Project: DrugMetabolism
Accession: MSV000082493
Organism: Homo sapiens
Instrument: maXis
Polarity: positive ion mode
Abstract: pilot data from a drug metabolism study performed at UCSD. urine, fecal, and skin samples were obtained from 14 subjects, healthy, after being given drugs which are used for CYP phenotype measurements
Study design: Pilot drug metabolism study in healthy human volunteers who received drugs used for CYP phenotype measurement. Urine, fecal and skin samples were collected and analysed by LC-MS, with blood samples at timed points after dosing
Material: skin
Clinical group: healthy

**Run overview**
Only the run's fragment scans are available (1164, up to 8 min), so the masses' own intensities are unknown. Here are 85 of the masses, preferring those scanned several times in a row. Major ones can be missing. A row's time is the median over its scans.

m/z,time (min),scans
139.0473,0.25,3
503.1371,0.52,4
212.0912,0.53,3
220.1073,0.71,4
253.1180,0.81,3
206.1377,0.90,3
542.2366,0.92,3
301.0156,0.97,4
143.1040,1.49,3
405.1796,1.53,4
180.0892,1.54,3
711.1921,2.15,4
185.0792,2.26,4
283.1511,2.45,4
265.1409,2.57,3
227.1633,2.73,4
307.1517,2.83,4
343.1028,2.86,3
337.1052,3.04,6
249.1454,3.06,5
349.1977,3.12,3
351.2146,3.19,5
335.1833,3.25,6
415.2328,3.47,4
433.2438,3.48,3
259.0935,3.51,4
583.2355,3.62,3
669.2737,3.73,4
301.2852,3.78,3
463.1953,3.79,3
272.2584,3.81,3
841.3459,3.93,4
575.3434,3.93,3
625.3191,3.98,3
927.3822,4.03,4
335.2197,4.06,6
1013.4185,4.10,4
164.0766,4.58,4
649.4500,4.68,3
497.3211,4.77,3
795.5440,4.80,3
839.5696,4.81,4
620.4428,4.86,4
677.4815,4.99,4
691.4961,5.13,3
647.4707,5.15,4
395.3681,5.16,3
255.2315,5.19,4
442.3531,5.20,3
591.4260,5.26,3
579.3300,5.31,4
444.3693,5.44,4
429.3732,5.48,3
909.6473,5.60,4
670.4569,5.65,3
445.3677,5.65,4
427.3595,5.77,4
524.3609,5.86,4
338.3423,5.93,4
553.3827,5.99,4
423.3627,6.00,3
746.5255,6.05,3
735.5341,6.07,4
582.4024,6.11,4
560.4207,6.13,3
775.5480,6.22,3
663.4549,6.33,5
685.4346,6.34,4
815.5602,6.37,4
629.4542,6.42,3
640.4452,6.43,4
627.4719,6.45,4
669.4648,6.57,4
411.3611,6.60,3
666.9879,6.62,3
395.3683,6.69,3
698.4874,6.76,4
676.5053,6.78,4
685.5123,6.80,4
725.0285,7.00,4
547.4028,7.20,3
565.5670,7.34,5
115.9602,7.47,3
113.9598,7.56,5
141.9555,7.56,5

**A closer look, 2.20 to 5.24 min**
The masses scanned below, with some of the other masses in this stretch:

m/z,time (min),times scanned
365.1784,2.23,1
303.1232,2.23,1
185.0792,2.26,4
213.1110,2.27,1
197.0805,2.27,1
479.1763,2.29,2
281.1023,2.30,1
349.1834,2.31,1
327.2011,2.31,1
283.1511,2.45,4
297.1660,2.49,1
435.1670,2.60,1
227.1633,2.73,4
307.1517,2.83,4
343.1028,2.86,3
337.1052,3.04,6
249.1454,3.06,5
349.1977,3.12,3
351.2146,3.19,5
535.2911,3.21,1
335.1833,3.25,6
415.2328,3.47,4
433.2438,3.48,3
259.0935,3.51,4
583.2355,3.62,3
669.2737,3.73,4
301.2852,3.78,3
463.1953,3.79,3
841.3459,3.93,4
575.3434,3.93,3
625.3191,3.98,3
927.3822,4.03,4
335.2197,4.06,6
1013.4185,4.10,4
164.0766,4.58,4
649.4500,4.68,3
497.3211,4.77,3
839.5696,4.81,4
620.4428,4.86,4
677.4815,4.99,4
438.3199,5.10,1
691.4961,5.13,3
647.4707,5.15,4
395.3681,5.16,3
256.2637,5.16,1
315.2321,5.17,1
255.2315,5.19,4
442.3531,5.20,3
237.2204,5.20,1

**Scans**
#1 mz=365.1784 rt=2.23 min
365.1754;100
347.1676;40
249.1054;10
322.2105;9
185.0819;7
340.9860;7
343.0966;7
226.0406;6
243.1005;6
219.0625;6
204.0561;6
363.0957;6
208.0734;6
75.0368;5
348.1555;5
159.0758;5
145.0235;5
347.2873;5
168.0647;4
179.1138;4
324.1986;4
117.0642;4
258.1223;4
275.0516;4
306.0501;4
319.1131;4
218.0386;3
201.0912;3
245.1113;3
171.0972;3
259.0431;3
Losses from the precursor: H2O to 347.1676. Tentative formulas, best first: C15H26N4NaO5+ 0.51; C17H25N4O5+ 0.18. The first would be C15H26N4O5 as [M+Na]+. If C15H26N4NaO5+: fragment formulas: 347.1676 C15H24N4NaO4+, 243.1005 C13H16NaO3+, 226.0406 C6H9N3NaO5+, 204.0561 C4H11N3NaO5+, 201.0912 C13H13O2+, 168.0647 C8H10NO3+, 145.0235 C4H5N2O4+, 117.0642 C4H9N2O2+. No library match.

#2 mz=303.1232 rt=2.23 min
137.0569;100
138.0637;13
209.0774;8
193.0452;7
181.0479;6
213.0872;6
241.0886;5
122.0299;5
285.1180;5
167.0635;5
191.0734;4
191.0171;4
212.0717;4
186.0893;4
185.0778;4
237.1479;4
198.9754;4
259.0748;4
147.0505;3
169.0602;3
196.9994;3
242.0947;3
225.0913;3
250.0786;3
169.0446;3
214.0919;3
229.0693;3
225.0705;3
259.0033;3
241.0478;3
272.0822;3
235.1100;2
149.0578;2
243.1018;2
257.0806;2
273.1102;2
Ion formula C17H19O5+; adduct and structure open. A better scan would help confirm this. Some main peaks are unassigned, so the spectrum may be mixed.

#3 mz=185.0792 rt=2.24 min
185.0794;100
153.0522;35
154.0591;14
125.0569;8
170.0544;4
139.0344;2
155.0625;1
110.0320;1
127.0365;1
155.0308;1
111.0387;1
Ion formula C9H13O4+; adduct and structure open. A better scan would help confirm this.

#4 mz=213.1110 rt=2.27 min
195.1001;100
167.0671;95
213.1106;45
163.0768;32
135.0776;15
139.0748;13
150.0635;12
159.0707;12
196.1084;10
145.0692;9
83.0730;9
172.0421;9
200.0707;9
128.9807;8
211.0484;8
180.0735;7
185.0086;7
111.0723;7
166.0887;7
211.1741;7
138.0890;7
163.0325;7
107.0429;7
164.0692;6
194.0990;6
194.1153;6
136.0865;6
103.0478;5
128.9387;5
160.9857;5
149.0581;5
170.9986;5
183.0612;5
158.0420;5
Ion formula probably C11H17O4+.

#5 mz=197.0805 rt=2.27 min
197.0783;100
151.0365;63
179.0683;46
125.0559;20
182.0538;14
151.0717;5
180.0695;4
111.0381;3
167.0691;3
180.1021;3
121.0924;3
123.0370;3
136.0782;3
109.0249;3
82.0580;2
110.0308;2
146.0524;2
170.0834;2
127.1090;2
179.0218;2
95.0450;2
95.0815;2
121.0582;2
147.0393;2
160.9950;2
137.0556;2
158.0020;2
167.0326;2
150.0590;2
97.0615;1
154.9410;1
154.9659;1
Ion formula C10H13O4+; adduct and structure open. A better scan would help confirm this.

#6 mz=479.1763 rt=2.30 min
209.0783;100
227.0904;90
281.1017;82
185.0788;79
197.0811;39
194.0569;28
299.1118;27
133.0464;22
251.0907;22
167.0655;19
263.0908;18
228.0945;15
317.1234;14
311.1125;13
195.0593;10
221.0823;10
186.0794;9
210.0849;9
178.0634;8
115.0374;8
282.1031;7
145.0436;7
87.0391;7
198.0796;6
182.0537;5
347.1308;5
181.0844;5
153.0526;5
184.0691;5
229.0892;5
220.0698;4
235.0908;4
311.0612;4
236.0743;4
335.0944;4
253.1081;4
[M+H]+ of C20H30O13; probably Kelampayoside A, COc1cc(OC2OC(COC3OCC(O)(CO)C3O)C(O)C(O)C2O)cc(OC)c1OC or a near isomer. Class: Organooxygen compounds.
Peak assignments: m/z 115.0374 C5H7O3+; m/z 153.0526 C8H9O3+; m/z 181.0844 C10H13O3+; m/z 185.0788 C9H13O4+; m/z 197.0811 C10H13O4+; m/z 209.0783 C11H13O4+; m/z 227.0904 C11H15O5+; m/z 229.0892 C7H17O8+; m/z 251.0907 C13H15O5+; m/z 263.0908 C14H15O5+; m/z 281.1017 C14H17O6+ (loss of C6H14O7); m/z 299.1118 C14H19O7+ (loss of C6H12O6); m/z 311.1125 C15H19O7+ (loss of C5H12O6); m/z 317.1234 C14H21O8+ (loss of C6H10O5); m/z 347.1308 C15H23O9+ (loss of C5H8O4)
Candidates for C20H30O13 [M+H]+, with the chance of each: Kelampayoside A, COc1cc(OC2OC(COC3OCC(O)(CO)C3O)C(O)C(O)C2O)cc(OC)c1OC: 24%; COc1cc(OC2OC(COC3OCC(O)C(O)C3O)C(O)C(O)C2O)cc(OC)c1OC: 3%; something else: 73%

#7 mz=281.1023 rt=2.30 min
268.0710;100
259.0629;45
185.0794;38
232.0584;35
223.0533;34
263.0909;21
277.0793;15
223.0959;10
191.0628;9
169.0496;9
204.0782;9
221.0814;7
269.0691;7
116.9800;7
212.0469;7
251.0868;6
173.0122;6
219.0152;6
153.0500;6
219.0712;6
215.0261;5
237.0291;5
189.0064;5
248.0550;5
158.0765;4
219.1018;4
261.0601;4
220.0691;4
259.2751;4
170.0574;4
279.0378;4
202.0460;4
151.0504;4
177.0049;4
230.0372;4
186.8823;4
Ion formula C14H17O6+; adduct and structure open. May be an in-source fragment. Some main peaks are unassigned, so the spectrum may be mixed.

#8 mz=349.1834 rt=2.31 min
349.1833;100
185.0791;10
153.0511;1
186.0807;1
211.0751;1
[M+Na]+ of C14H30O8; best candidate, uncertain: heptaethylene glycol, OCCOCCOCCOCCOCCOCCOCCO. Class: Organooxygen compounds. This ion alone may not settle the call.

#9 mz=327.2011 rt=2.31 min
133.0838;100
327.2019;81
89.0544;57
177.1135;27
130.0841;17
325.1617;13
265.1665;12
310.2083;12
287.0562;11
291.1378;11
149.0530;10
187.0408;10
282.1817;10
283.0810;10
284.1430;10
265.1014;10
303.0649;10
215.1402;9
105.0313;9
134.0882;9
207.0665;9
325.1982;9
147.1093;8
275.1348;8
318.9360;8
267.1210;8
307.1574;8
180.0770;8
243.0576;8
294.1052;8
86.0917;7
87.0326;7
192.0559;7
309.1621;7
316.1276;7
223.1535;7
Appears at about the same time as scan 8, and the two masses fit one molecule, C14H30O8, as [M+Na]+ there and [M+H]+ here. [M+H]+ of C14H30O8; best candidate, uncertain: heptaethylene glycol, OCCOCCOCCOCCOCCOCCOCCO.

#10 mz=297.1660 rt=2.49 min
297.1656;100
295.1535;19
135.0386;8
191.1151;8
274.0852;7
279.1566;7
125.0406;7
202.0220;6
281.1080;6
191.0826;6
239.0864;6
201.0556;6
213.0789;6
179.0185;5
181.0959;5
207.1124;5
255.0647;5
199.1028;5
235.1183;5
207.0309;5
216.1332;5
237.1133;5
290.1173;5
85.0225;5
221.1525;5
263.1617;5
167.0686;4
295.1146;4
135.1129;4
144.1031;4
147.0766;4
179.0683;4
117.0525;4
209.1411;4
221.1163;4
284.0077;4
Losses from the precursor: H2O to 279.1566, C6H10O5 to 135.1129. Low-mass fragments fit 117.0525 C5H9O3+. No confident formula. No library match.

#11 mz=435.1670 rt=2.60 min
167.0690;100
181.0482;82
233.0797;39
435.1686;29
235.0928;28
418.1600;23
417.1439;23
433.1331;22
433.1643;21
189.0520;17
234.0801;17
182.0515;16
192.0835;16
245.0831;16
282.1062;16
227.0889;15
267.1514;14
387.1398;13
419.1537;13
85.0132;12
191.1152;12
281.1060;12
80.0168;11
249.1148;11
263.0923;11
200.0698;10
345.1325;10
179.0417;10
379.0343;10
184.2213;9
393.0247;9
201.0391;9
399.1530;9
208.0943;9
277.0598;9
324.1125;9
Tentatively Ciwujiatone, COc1cc(C(=O)C2COC(c3cc(OC)c(O)c(OC)c3)C2CO)cc(OC)c1O or a related isomer (C22H26O9, [M+H]+). Class: Furanoid lignans. A better scan would help confirm this.
Peak assignments: m/z 167.0690 C9H11O3+; m/z 181.0482 C9H9O4+; m/z 189.0520 C11H9O3+; m/z 201.0391 C8H9O6+; m/z 227.0889 C11H15O5+; m/z 233.0797 C13H13O4+; m/z 245.0831 C7H17O9+ (loss of C15H10); m/z 263.0923 C14H15O5+ (loss of C8H12O4); m/z 345.1325 C19H21O6+ (loss of C3H6O3); m/z 387.1398 C21H23O7+ (loss of CH4O2)
Candidates for C22H26O9 [M+H]+, with the chance of each: Ciwujiatone, COc1cc(C(=O)C2COC(c3cc(OC)c(O)c(OC)c3)C2CO)cc(OC)c1O: 36%; something else: 64%

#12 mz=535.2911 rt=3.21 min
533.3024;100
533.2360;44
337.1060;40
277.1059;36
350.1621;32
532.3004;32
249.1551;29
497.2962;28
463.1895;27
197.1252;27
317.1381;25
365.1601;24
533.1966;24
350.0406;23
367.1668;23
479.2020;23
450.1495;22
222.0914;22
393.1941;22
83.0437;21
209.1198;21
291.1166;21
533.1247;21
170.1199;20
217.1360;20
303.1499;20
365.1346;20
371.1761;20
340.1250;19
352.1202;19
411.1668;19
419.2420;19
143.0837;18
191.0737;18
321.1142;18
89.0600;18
Ion formula probably C27H44NaO9+. A better scan would help confirm this. Some main peaks are unassigned, so the spectrum may be mixed.

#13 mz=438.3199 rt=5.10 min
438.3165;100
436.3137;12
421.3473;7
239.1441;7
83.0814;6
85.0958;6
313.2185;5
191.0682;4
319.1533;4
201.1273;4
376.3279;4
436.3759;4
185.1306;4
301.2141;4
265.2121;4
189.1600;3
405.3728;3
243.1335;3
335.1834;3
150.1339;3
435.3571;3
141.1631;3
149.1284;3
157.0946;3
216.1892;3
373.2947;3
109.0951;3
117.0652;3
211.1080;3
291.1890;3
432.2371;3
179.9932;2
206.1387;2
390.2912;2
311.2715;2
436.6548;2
Ion formula C23H45NNaO5+; adduct and structure open. This ion alone may not settle the call.

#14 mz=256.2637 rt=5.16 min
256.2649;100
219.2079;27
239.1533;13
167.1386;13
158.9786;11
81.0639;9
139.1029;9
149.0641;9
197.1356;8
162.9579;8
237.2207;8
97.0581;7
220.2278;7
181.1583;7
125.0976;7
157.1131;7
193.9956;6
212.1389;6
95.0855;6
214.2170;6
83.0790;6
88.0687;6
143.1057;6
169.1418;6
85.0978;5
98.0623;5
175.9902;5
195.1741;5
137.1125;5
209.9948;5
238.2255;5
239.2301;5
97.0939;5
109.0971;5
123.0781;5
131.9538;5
Ion formula probably C16H34NO+. A better scan would help confirm this.

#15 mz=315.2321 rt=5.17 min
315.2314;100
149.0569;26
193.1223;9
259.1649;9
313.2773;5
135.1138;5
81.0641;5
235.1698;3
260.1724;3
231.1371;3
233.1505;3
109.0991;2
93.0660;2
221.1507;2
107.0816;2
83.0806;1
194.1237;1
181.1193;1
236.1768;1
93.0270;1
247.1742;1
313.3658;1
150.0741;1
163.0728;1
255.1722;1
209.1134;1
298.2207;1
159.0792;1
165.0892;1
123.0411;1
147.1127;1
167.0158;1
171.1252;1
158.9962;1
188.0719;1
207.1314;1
Ion C21H31O2+, likely [M+H]+ of C21H30O2; structure open.

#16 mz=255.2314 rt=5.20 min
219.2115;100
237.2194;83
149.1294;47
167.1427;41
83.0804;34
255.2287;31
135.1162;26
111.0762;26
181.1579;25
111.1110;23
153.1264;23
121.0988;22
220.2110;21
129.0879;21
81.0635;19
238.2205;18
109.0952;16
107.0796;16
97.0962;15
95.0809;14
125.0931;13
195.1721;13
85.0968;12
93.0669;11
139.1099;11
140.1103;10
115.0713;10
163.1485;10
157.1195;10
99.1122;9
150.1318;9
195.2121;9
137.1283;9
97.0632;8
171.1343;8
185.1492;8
Ion formula C16H31O2+; adduct and structure open. A better scan would help confirm this. Some main peaks are unassigned, so the spectrum may be mixed.

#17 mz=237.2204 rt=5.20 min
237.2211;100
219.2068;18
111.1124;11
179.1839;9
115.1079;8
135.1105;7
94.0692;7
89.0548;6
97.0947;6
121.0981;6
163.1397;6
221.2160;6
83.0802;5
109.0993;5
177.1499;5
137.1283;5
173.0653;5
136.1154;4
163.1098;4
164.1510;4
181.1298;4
Ion formula C16H29O+; adduct and structure open. A better scan would help confirm this.

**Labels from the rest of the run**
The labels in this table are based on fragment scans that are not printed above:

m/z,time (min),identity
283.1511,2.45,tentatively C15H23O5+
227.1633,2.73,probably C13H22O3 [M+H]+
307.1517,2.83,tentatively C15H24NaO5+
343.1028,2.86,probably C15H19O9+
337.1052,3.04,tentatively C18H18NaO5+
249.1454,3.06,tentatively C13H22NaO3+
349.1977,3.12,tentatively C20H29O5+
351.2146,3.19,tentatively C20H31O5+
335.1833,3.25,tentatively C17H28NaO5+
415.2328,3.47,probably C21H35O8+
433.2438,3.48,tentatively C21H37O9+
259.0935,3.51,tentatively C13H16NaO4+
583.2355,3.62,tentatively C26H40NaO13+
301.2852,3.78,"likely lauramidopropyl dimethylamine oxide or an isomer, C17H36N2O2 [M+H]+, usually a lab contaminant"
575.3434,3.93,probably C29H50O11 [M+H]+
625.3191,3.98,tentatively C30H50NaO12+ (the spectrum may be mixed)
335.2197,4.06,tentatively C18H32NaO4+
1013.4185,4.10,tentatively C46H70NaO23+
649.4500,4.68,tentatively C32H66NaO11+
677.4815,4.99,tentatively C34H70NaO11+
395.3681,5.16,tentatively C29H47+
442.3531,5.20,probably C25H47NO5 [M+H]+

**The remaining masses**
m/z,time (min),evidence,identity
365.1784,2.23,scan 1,no label
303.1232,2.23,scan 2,probably C17H19O5+ (the spectrum may be mixed)
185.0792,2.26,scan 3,probably C9H13O4+
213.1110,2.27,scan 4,tentatively C11H17O4+
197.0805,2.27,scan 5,probably C10H13O4+
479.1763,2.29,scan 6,"likely Kelampayoside A or an isomer, C20H30O13 [M+H]+"
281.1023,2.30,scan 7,probably C14H17O6+ (the spectrum may be mixed)
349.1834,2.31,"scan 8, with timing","probably [M+Na]+ of the molecule that gives 327.2011 (tentatively heptaethylene glycol), usually a lab contaminant"
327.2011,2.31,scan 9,"tentatively heptaethylene glycol, C14H30O8 [M+H]+, usually a lab contaminant"
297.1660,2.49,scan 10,no label
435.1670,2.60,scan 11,"tentatively Ciwujiatone or an isomer, C22H26O9 [M+H]+"
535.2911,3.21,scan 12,tentatively C27H44NaO9+ (the spectrum may be mixed)
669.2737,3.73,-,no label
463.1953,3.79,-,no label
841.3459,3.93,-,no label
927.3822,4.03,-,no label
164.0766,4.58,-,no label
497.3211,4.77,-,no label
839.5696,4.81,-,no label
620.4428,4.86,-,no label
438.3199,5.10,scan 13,probably C23H45NNaO5+
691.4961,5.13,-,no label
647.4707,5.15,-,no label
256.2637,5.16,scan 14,tentatively C16H34NO+
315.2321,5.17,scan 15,probably C21H30O2 [M+H]+
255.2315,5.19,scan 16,probably C16H31O2+ (the spectrum may be mixed)
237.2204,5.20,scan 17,probably C16H29O+

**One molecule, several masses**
- At 2.31 min, 2 masses probably come from one molecule, tentatively heptaethylene glycol (C14H30O8), usually a lab contaminant: 327.2011 [M+H]+ and 349.1834 [M+Na]+.